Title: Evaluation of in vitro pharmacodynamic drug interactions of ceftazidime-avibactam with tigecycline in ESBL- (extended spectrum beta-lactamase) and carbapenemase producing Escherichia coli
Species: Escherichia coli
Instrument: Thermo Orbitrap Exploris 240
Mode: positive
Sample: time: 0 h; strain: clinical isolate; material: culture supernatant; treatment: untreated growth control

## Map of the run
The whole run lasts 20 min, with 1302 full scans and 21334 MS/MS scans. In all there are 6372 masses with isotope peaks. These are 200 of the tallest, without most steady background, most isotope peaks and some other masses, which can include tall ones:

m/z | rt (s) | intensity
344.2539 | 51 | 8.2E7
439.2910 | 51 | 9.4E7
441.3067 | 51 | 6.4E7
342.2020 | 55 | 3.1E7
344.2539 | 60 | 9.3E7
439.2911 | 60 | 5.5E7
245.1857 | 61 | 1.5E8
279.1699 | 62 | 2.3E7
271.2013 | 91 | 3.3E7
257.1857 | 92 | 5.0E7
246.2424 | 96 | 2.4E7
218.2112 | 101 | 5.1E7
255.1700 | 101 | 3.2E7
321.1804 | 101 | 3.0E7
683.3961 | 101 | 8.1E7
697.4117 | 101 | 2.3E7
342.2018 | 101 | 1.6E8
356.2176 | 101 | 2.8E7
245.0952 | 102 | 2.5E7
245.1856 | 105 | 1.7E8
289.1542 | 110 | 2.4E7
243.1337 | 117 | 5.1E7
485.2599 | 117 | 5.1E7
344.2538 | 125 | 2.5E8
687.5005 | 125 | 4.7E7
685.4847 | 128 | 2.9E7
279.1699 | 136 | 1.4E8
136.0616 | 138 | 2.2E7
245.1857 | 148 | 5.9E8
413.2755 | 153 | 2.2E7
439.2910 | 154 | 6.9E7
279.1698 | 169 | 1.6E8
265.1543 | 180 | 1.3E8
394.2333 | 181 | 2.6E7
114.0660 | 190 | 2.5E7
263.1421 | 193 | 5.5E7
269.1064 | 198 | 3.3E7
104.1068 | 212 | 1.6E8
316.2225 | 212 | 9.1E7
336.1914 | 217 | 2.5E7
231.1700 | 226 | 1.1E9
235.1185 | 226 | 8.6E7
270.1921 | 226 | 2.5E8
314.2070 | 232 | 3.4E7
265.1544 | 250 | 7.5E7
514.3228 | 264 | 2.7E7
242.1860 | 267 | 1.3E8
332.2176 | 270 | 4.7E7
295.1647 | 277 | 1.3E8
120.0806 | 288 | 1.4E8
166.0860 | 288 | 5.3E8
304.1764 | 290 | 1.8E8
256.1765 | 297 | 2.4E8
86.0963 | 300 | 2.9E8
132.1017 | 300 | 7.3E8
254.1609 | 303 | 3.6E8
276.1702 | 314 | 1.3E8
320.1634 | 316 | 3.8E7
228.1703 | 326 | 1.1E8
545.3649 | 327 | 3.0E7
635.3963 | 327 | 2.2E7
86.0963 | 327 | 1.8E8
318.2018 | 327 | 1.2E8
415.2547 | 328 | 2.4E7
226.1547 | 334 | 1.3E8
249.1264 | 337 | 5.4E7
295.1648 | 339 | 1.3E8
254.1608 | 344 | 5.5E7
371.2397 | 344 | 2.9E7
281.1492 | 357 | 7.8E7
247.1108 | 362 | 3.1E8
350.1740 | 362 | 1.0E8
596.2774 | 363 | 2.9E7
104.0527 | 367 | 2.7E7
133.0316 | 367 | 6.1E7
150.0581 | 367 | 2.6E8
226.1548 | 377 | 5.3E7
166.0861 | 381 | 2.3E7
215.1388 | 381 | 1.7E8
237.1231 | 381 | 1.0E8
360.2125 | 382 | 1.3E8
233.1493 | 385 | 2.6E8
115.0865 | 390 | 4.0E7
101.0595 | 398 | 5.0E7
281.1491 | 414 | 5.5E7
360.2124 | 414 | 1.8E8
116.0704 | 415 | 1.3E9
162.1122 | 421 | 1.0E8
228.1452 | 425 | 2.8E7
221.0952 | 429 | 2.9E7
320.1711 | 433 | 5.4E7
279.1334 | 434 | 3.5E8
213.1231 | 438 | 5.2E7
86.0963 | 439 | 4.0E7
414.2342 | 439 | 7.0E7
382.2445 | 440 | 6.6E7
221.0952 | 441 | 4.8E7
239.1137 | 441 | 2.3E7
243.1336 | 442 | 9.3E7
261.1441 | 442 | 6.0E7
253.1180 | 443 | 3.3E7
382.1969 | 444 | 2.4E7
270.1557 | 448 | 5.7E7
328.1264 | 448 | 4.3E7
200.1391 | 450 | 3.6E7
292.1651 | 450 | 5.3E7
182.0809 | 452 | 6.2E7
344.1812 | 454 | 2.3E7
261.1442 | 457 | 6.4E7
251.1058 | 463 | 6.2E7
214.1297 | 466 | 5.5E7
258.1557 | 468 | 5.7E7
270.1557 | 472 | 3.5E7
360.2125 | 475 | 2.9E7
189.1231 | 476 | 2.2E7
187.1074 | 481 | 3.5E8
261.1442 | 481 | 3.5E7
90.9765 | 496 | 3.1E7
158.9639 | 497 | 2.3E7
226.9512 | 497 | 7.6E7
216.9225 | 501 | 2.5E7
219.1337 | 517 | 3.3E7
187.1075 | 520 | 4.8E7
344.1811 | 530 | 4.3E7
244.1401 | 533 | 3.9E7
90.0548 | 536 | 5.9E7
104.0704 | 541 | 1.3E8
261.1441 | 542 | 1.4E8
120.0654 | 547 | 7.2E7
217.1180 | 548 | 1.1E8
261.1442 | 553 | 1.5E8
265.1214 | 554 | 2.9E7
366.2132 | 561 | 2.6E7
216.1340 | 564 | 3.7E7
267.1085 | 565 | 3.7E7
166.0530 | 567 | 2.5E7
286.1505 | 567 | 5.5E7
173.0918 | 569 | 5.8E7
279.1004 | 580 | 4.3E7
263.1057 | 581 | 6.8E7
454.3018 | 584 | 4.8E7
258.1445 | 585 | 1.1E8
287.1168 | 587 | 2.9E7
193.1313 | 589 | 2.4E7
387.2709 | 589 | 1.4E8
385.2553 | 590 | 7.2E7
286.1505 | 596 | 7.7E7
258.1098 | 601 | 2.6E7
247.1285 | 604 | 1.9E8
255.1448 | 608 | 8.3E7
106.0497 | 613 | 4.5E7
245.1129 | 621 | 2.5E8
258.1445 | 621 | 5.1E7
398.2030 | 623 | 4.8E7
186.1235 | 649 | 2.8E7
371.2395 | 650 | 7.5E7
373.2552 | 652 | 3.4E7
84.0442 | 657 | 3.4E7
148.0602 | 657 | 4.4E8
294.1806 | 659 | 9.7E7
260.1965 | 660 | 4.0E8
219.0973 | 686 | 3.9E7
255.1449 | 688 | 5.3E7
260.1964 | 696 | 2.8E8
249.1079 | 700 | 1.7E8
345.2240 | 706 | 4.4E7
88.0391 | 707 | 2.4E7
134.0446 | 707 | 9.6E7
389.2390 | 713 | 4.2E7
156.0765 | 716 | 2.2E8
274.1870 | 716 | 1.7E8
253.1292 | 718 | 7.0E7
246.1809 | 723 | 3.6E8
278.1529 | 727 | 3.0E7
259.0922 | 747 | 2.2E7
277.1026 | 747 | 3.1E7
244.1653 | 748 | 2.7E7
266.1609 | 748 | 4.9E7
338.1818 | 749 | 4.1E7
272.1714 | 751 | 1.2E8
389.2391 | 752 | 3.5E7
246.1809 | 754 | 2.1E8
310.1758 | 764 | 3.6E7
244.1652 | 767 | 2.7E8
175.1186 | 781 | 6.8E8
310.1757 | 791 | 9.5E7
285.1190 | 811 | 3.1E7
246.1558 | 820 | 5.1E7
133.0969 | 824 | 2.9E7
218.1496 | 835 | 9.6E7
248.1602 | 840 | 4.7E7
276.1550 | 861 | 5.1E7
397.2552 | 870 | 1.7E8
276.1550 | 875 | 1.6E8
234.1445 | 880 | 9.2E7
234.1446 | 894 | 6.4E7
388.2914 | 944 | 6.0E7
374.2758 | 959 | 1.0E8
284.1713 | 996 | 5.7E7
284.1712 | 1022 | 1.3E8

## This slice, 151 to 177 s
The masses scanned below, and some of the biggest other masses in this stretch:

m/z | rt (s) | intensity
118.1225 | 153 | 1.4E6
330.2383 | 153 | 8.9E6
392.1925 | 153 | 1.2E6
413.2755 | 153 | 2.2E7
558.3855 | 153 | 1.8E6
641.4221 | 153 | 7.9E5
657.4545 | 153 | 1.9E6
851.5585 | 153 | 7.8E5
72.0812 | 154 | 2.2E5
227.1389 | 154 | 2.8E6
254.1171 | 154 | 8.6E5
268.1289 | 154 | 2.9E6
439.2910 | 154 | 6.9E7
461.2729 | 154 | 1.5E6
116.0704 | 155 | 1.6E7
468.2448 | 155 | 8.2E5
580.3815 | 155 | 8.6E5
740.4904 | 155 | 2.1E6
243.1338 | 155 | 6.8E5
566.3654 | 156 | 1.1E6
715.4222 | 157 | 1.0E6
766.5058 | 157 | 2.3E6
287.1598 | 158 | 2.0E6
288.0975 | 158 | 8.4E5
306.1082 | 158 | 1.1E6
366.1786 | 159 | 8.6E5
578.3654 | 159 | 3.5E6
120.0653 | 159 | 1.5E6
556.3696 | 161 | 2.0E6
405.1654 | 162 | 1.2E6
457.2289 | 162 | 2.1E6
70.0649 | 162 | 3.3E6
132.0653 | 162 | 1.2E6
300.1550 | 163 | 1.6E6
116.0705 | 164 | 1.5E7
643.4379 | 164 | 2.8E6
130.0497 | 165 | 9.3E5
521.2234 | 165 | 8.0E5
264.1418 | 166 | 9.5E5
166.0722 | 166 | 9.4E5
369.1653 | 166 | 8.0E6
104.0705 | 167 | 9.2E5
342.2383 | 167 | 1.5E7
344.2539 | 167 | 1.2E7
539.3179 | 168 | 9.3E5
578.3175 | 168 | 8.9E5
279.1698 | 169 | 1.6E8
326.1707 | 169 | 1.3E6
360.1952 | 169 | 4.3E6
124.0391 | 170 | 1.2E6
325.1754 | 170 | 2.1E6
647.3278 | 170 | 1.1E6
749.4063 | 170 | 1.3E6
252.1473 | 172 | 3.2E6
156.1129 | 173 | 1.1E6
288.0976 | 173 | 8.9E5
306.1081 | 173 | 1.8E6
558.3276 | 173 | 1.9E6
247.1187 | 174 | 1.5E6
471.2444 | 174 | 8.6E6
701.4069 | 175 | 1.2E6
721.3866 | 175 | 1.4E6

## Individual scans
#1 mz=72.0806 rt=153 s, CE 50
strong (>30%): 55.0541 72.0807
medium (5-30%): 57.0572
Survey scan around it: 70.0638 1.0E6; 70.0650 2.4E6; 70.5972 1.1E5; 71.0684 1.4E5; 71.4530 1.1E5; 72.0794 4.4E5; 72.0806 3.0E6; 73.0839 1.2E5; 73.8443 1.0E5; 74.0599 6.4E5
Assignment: Ion formula C4H10N+; adduct and structure open. Possibly formed in the source.
Annotated peaks: m/z 72.0807 C4H10N+ precursor; m/z 55.0541 C4H7+ loss of NH3

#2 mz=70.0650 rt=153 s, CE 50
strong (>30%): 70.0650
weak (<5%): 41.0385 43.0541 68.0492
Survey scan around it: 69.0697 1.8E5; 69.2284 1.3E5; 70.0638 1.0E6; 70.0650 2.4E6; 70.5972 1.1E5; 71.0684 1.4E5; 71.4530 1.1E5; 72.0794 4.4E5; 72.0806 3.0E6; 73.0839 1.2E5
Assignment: Ion formula C4H8N+; adduct and structure open.
Annotated peaks: m/z 70.0650 C4H8N+ precursor; m/z 43.0541 C3H7+ loss of HCN; m/z 41.0385 C3H5+ loss of CH3N

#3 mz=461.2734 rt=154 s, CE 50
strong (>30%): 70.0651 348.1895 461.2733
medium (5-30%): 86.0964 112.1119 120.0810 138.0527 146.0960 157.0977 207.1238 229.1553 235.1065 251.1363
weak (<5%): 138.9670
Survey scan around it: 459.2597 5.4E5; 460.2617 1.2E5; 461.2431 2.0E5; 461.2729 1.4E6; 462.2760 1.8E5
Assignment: Ion C22H38N4NaO5+, likely [M+Na]+ of C22H38N4O5; structure open.
Ranked candidates for C22H38N4O5 [M+Na]+: CC(C)CC(N)C(=O)N1CCCC1C(=O)N1CCCC1C(=O)NC(CC(C)C)C(=O)O 5%; CCC(C)C(N)C(=O)N1CCCC1C(=O)N1CCCC1C(=O)NC(C(=O)O)C(C)CC (in silico) 4%; CCC(C)C(N)C(=O)N1CCCC1C(=O)N1CCCC1C(=O)NC(CC(C)C)C(=O)O (in silico) 4%; other 87%
Annotated peaks: m/z 461.2733 C22H38N4NaO5+ precursor; m/z 348.1895 C16H27N3NaO4+; m/z 251.1363 C11H20N2NaO3+; m/z 207.1238 C10H15N4O+; m/z 146.0960 C10H12N+; m/z 138.0527 C5H9NNaO2+; m/z 120.0810 C8H10N+; m/z 112.1119 C7H14N+; m/z 86.0964 C5H12N+; m/z 70.0651 C4H8N+

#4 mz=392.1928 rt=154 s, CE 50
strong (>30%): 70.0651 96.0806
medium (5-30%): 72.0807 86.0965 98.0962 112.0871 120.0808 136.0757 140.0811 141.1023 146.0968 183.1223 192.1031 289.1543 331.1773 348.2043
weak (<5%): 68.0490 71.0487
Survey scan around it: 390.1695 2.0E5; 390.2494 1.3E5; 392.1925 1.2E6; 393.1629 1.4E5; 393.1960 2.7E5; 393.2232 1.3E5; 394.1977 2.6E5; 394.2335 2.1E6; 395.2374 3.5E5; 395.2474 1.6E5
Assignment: Tentative composition C18H26N5O5+.
Annotated peaks: m/z 289.1543 C16H21N2O3+; m/z 146.0968 C10H12N+; m/z 141.1023 C7H13N2O+; m/z 140.0811 C6H10N3O+; m/z 136.0757 C8H10NO+; m/z 120.0808 C8H10N+; m/z 112.0871 C5H10N3+; m/z 98.0962 C6H12N+; m/z 96.0806 C6H10N+; m/z 86.0965 C5H12N+; m/z 72.0807 C4H10N+; m/z 71.0487 C4H7O+; m/z 70.0651 C4H8N+

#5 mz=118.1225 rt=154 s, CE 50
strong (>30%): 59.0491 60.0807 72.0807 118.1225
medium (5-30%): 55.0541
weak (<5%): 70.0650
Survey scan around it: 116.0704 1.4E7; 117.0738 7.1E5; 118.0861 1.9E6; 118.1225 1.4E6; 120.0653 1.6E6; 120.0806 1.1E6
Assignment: Ion C6H16NO+, likely [M]+ of C6H16NO; structure open. The spectrum may be mixed.
Ranked candidates for C6H16NO [M]+: 2-methylcholine, CC(O)C[N+](C)(C)C 44%; 3-hydroxypropyl(trimethyl)azanium, C[N+](C)(C)CCCO 26%; other 30%
Annotated peaks: m/z 118.1225 C6H16NO+ precursor; m/z 72.0807 C4H10N+ loss of C2H6O; m/z 70.0650 C4H8N+; m/z 60.0807 C3H10N+ loss of C3H6O; m/z 59.0491 C3H7O+ loss of C3H9N; m/z 55.0541 C4H7+

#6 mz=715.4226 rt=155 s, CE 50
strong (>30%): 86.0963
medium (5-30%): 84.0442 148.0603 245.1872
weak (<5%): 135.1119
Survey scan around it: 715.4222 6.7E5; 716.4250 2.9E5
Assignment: Fragments with one fitting formula: 148.0603 C5H10NO4+, 86.0963 C5H12N+, 84.0442 C4H6NO+. Possible markers: 86.0963 (leucine or isoleucine immonium). No formula scored well. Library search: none.

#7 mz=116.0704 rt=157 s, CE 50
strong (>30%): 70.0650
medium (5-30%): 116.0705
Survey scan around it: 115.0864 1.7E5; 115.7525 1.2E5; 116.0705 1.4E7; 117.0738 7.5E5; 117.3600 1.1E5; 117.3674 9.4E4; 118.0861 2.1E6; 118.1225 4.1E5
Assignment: C5H9NO2, seen as [M+H]+; assigned to Proline, O=C(O)C1CCCN1. A better scan would help confirm this.
Ranked candidates for C5H9NO2 [M+H]+: Proline, O=C(O)C1CCCN1 90%; other 10%
Annotated peaks: m/z 116.0705 C5H10NO2+ precursor; m/z 70.0650 C4H8N+ pyrrolinium (proline/pyrrolidine immonium)

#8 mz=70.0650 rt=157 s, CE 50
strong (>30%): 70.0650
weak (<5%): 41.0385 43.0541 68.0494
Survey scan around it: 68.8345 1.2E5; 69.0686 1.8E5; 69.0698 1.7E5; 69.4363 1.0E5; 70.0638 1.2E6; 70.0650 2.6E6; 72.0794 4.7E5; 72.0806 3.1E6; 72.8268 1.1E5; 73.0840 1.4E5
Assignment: Ion formula C4H8N+; adduct and structure open.
Annotated peaks: m/z 70.0650 C4H8N+ precursor; m/z 43.0541 C3H7+ loss of HCN; m/z 41.0385 C3H5+ loss of CH3N

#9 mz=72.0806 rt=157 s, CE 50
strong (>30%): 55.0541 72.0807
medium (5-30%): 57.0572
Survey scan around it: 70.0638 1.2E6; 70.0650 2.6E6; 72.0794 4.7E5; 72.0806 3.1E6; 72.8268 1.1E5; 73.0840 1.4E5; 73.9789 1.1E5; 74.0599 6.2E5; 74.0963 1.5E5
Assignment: Ion formula C4H10N+; adduct and structure open. Possibly formed in the source.
Annotated peaks: m/z 72.0807 C4H10N+ precursor; m/z 55.0541 C4H7+ loss of NH3

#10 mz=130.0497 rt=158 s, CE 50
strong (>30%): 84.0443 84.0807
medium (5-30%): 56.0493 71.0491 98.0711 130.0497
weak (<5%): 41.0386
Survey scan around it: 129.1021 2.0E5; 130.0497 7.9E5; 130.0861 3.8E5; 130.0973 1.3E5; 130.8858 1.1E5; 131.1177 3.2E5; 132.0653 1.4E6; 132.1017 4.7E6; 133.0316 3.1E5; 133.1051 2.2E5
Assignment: Ion formula C5H8NO3+; adduct and structure open.

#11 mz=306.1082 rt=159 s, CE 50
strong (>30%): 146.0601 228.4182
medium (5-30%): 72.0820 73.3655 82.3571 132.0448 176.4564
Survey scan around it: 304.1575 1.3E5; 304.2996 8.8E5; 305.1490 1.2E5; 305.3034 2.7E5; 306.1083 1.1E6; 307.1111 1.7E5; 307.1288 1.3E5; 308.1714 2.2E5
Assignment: Ion C14H16N3O5+, likely [M+H]+ of C14H15N3O5; structure open.
Annotated peaks: m/z 146.0601 C9H8NO+; m/z 132.0448 C8H6NO+

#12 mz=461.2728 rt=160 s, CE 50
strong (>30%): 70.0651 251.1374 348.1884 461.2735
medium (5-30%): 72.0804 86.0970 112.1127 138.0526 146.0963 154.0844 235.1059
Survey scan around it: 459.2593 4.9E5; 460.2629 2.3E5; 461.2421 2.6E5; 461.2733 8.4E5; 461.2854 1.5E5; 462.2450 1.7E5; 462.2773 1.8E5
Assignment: Ion C22H38N4NaO5+, likely [M+Na]+ of C22H38N4O5; structure open.
Ranked candidates for C22H38N4O5 [M+Na]+: CC(C)CC(N)C(=O)N1CCCC1C(=O)N1CCCC1C(=O)NC(CC(C)C)C(=O)O 5%; CCC(C)C(N)C(=O)N1CCCC1C(=O)N1CCCC1C(=O)NC(C(=O)O)C(C)CC (in silico) 4%; CCC(C)C(N)C(=O)N1CCCC1C(=O)N1CCCC1C(=O)NC(CC(C)C)C(=O)O (in silico) 4%; other 87%
Annotated peaks: m/z 461.2735 C22H38N4NaO5+ precursor; m/z 348.1884 C16H27N3NaO4+; m/z 235.1059 C10H16N2NaO3+; m/z 154.0844 C6H13NNaO2+; m/z 146.0963 C10H12N+; m/z 138.0526 C5H9NNaO2+; m/z 112.1127 C7H14N+; m/z 86.0970 C5H12N+; m/z 72.0804 C4H10N+; m/z 70.0651 C4H8N+

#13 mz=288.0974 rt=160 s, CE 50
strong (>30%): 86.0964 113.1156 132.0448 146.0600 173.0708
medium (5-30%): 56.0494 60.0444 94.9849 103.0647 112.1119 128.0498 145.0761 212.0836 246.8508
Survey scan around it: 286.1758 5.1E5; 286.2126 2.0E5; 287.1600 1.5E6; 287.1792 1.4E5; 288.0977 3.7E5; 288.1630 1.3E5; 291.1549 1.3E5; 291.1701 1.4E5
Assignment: Tentative composition C14H14N3O4+.
Ranked candidates for C14H13N3O4 [M+H]+: 4-amino-4-oxo-2-(quinoline-2-carbonylamino)butanoic acid, NC(=O)CC(NC(=O)c1ccc2ccccc2n1)C(=O)O 30%; other 70%
Annotated peaks: m/z 173.0708 C10H9N2O+; m/z 146.0600 C9H8NO+; m/z 145.0761 C9H9N2+; m/z 132.0448 C8H6NO+; m/z 128.0498 C9H6N+; m/z 60.0444 C2H6NO+; m/z 56.0494 C3H6N+

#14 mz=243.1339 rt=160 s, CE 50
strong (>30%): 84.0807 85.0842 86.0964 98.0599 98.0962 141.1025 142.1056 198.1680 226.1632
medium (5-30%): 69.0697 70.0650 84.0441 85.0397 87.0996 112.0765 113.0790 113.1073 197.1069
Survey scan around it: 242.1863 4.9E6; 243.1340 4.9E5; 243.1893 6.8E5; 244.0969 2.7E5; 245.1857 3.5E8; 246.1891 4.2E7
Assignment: Ion C11H19N2O4+, likely [M+H]+ of C11H18N2O4; structure open. The spectrum may be mixed.
Annotated peaks: m/z 141.1025 C7H13N2O+; m/z 113.1073 C6H13N2+; m/z 112.0765 C6H10NO+; m/z 98.0962 C6H12N+; m/z 98.0599 C5H8NO+; m/z 86.0964 C5H12N+; m/z 85.0397 C3H5N2O+; m/z 84.0807 C5H10N+; m/z 84.0441 C4H6NO+; m/z 70.0650 C4H8N+; m/z 69.0697 C5H9+

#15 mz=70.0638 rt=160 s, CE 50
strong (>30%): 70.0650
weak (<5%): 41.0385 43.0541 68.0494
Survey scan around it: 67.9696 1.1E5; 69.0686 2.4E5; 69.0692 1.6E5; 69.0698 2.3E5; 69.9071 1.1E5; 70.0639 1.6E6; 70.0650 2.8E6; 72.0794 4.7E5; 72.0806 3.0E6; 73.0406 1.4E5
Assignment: Tentative composition C4H8N+.
Annotated peaks: m/z 70.0650 C4H8N+ precursor; m/z 43.0541 C3H7+ loss of HCN; m/z 41.0385 C3H5+ loss of CH3N

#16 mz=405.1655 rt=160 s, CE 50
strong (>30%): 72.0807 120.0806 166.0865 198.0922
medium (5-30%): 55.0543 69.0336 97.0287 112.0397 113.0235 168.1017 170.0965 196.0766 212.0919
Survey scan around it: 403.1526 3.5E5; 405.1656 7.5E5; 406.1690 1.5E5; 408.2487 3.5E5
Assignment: Tentative composition C20H25N2O7+.
Annotated peaks: m/z 212.0919 C10H14NO4+; m/z 170.0965 C12H12N+; m/z 168.1017 C9H14NO2+; m/z 166.0865 C9H12NO2+; m/z 120.0806 C8H10N+; m/z 113.0235 C5H5O3+; m/z 112.0397 C5H6NO2+; m/z 97.0287 C5H5O2+; m/z 72.0807 C4H10N+; m/z 69.0336 C4H5O+; m/z 55.0543 C4H7+

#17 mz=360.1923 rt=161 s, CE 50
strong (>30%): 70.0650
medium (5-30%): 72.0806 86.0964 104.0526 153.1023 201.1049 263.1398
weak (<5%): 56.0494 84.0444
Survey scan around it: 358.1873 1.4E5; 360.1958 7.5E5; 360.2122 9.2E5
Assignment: Likely Pro-Pro-Phe, O=C(O)C(Cc1ccccc1)NC(=O)C1CCCN1C(=O)C1CCCN1 or a close isomer (C19H25N3O4, [M+H]+). Class: Polypeptides. The spectrum may be mixed.
Annotated peaks: m/z 153.1023 C8H13N2O+; m/z 86.0964 C5H12N+; m/z 84.0444 C4H6NO+; m/z 72.0806 C4H10N+; m/z 70.0650 C4H8N+; m/z 56.0494 C3H6N+

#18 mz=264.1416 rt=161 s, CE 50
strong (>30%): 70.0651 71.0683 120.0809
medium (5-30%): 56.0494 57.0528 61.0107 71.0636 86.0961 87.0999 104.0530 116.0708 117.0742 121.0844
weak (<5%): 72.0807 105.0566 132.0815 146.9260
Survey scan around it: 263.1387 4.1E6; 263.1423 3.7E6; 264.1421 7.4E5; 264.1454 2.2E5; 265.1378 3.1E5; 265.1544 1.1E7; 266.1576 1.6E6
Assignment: Ion C14H19N2O3+, likely [M+H]+ of C14H18N2O3; structure open. What was isolated is the M+1 isotope of that ion.

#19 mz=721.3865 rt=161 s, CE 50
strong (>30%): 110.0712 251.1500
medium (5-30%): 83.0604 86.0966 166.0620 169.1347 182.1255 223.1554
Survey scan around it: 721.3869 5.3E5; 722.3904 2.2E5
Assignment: Fragments with one fitting formula: 110.0712 C5H8N3+, 86.0966 C5H12N+, 83.0604 C4H7N2+. Possible markers: 110.0712 (histidine immonium), 86.0966 (leucine or isoleucine immonium). No formula scored well. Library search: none.

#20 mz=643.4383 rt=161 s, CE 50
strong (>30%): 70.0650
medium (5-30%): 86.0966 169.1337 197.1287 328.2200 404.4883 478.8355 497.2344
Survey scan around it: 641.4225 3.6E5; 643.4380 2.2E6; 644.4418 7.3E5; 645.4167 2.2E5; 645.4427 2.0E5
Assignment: Tentative composition C31H59N6O8+.
Annotated peaks: m/z 197.1287 C10H17N2O2+; m/z 169.1337 C9H17N2O+; m/z 86.0966 C5H12N+; m/z 70.0650 C4H8N+

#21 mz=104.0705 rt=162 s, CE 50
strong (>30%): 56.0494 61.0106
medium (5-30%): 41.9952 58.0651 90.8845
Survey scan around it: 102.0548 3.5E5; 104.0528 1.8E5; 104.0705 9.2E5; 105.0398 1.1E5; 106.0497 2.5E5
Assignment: Ion C4H10NO2+, likely [M+H]+ of C4H9NO2; structure open. A better scan would help confirm this.
Annotated peaks: m/z 58.0651 C3H8N+ loss of CH2O2; m/z 56.0494 C3H6N+ loss of CH4O2

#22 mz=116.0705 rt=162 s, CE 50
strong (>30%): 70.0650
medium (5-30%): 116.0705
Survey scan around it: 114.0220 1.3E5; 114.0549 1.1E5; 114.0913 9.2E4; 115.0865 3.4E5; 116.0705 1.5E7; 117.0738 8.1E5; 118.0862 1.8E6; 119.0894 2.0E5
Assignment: Ion C5H10NO2+, likely [M+H]+ of C5H9NO2; structure open. A better scan would help confirm this.
Ranked candidates for C5H9NO2 [M+H]+: Proline, O=C(O)C1CCCN1 33%; other 67%
Annotated peaks: m/z 116.0705 C5H10NO2+ precursor; m/z 70.0650 C4H8N+ loss of CH2O2

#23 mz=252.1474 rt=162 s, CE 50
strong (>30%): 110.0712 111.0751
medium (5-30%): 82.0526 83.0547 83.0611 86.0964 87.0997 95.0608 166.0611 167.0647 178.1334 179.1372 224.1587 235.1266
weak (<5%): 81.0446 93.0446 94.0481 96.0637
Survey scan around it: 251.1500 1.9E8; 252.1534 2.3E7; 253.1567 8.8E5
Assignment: Fragments with one fitting formula: 110.0712 C5H8N3+, 86.0964 C5H12N+. Possible markers: 110.0712 (histidine immonium), 86.0964 (leucine or isoleucine immonium). No formula scored well. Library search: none. The spectrum may be mixed.

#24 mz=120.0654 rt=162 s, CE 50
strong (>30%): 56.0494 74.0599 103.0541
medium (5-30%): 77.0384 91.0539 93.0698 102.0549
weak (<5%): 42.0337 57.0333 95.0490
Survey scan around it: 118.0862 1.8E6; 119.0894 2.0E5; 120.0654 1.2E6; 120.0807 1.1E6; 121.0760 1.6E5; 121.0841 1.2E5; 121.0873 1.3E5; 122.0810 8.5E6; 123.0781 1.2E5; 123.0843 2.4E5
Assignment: Ion formula C4H10NO3+; adduct and structure open.

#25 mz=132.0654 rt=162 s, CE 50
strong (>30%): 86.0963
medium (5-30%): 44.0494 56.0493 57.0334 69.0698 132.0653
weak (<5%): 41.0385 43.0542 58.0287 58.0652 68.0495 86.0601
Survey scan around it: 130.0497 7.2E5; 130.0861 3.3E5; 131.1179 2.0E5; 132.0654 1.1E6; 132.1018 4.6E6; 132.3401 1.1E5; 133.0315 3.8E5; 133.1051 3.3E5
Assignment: Ion formula C5H10NO3+; adduct and structure open. Some main peaks are unassigned, so the spectrum may be mixed. The spectrum may be mixed.

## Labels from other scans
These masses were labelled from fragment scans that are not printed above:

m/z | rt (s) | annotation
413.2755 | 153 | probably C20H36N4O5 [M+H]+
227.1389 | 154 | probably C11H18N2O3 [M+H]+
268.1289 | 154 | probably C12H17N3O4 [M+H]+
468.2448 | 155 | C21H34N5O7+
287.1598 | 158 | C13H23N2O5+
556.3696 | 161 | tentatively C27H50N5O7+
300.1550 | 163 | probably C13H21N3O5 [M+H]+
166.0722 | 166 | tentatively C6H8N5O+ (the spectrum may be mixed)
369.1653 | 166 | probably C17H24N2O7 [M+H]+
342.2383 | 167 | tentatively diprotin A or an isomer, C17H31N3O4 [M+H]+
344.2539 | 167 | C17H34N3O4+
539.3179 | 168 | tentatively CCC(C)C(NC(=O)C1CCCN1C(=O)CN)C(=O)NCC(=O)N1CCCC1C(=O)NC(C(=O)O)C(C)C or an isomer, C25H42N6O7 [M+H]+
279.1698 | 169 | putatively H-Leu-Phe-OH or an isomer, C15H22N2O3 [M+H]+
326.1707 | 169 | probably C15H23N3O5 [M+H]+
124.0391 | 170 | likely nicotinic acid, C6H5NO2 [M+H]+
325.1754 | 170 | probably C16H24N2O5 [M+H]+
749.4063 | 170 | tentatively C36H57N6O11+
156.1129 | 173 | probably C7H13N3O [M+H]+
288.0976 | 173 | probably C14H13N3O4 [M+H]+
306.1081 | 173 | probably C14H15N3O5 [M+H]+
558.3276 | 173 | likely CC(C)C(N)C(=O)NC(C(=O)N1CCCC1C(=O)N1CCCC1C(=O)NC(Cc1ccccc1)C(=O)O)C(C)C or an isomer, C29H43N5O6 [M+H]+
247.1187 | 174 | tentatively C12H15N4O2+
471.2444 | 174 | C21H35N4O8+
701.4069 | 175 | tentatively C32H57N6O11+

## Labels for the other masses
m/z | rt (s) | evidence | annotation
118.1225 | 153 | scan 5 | probably C6H16NO [M]+ (the spectrum may be mixed)
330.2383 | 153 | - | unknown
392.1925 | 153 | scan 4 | tentatively C18H26N5O5+
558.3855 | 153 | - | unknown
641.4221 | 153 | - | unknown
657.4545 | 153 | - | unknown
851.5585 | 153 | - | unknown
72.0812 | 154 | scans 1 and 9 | C4H10N+
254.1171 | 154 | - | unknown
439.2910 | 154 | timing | probably [M+H]+ of the molecule that gives 461.2729 (C22H38N4O5)
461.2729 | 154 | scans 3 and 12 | probably C22H38N4O5 [M+Na]+
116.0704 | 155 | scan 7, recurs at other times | likely Proline, C5H9NO2 [M+H]+ (perhaps background, or a peak's tail)
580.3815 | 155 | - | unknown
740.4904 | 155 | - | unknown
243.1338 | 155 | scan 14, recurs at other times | probably C11H18N2O4 [M+H]+ (the spectrum may be mixed) (perhaps background, or a peak's tail)
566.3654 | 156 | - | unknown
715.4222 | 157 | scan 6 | unknown
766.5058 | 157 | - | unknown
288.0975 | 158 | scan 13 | tentatively C14H14N3O4+
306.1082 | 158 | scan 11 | probably C14H15N3O5 [M+H]+
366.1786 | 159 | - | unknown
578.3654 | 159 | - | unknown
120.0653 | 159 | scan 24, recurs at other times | probably C4H10NO3+ (perhaps background, or a peak's tail)
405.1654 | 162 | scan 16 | tentatively C20H25N2O7+
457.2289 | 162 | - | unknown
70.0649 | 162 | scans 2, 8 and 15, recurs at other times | C4H8N+ (perhaps background, or a peak's tail)
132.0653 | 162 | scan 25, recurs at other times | probably C5H10NO3+ (the spectrum may be mixed) (perhaps background, or a peak's tail)
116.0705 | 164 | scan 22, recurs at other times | probably C5H9NO2 [M+H]+ (perhaps background, or a peak's tail)
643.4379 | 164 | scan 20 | tentatively C31H59N6O8+
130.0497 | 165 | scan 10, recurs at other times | probably C5H8NO3+ (perhaps background, or a peak's tail)
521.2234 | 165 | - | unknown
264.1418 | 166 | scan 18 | perhaps an isotope peak of C14H19N2O3+
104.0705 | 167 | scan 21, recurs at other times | probably C4H9NO2 [M+H]+ (perhaps background, or a peak's tail)
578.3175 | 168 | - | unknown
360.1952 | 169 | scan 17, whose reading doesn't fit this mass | unknown
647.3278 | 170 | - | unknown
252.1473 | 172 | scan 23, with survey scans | probably an isotope peak of 251.1499
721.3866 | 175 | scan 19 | unknown

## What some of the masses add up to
- At 154 s, 2 masses probably come from one molecule, C22H38N4O5: 461.2729 [M+Na]+ and 439.2910 [M+H]+.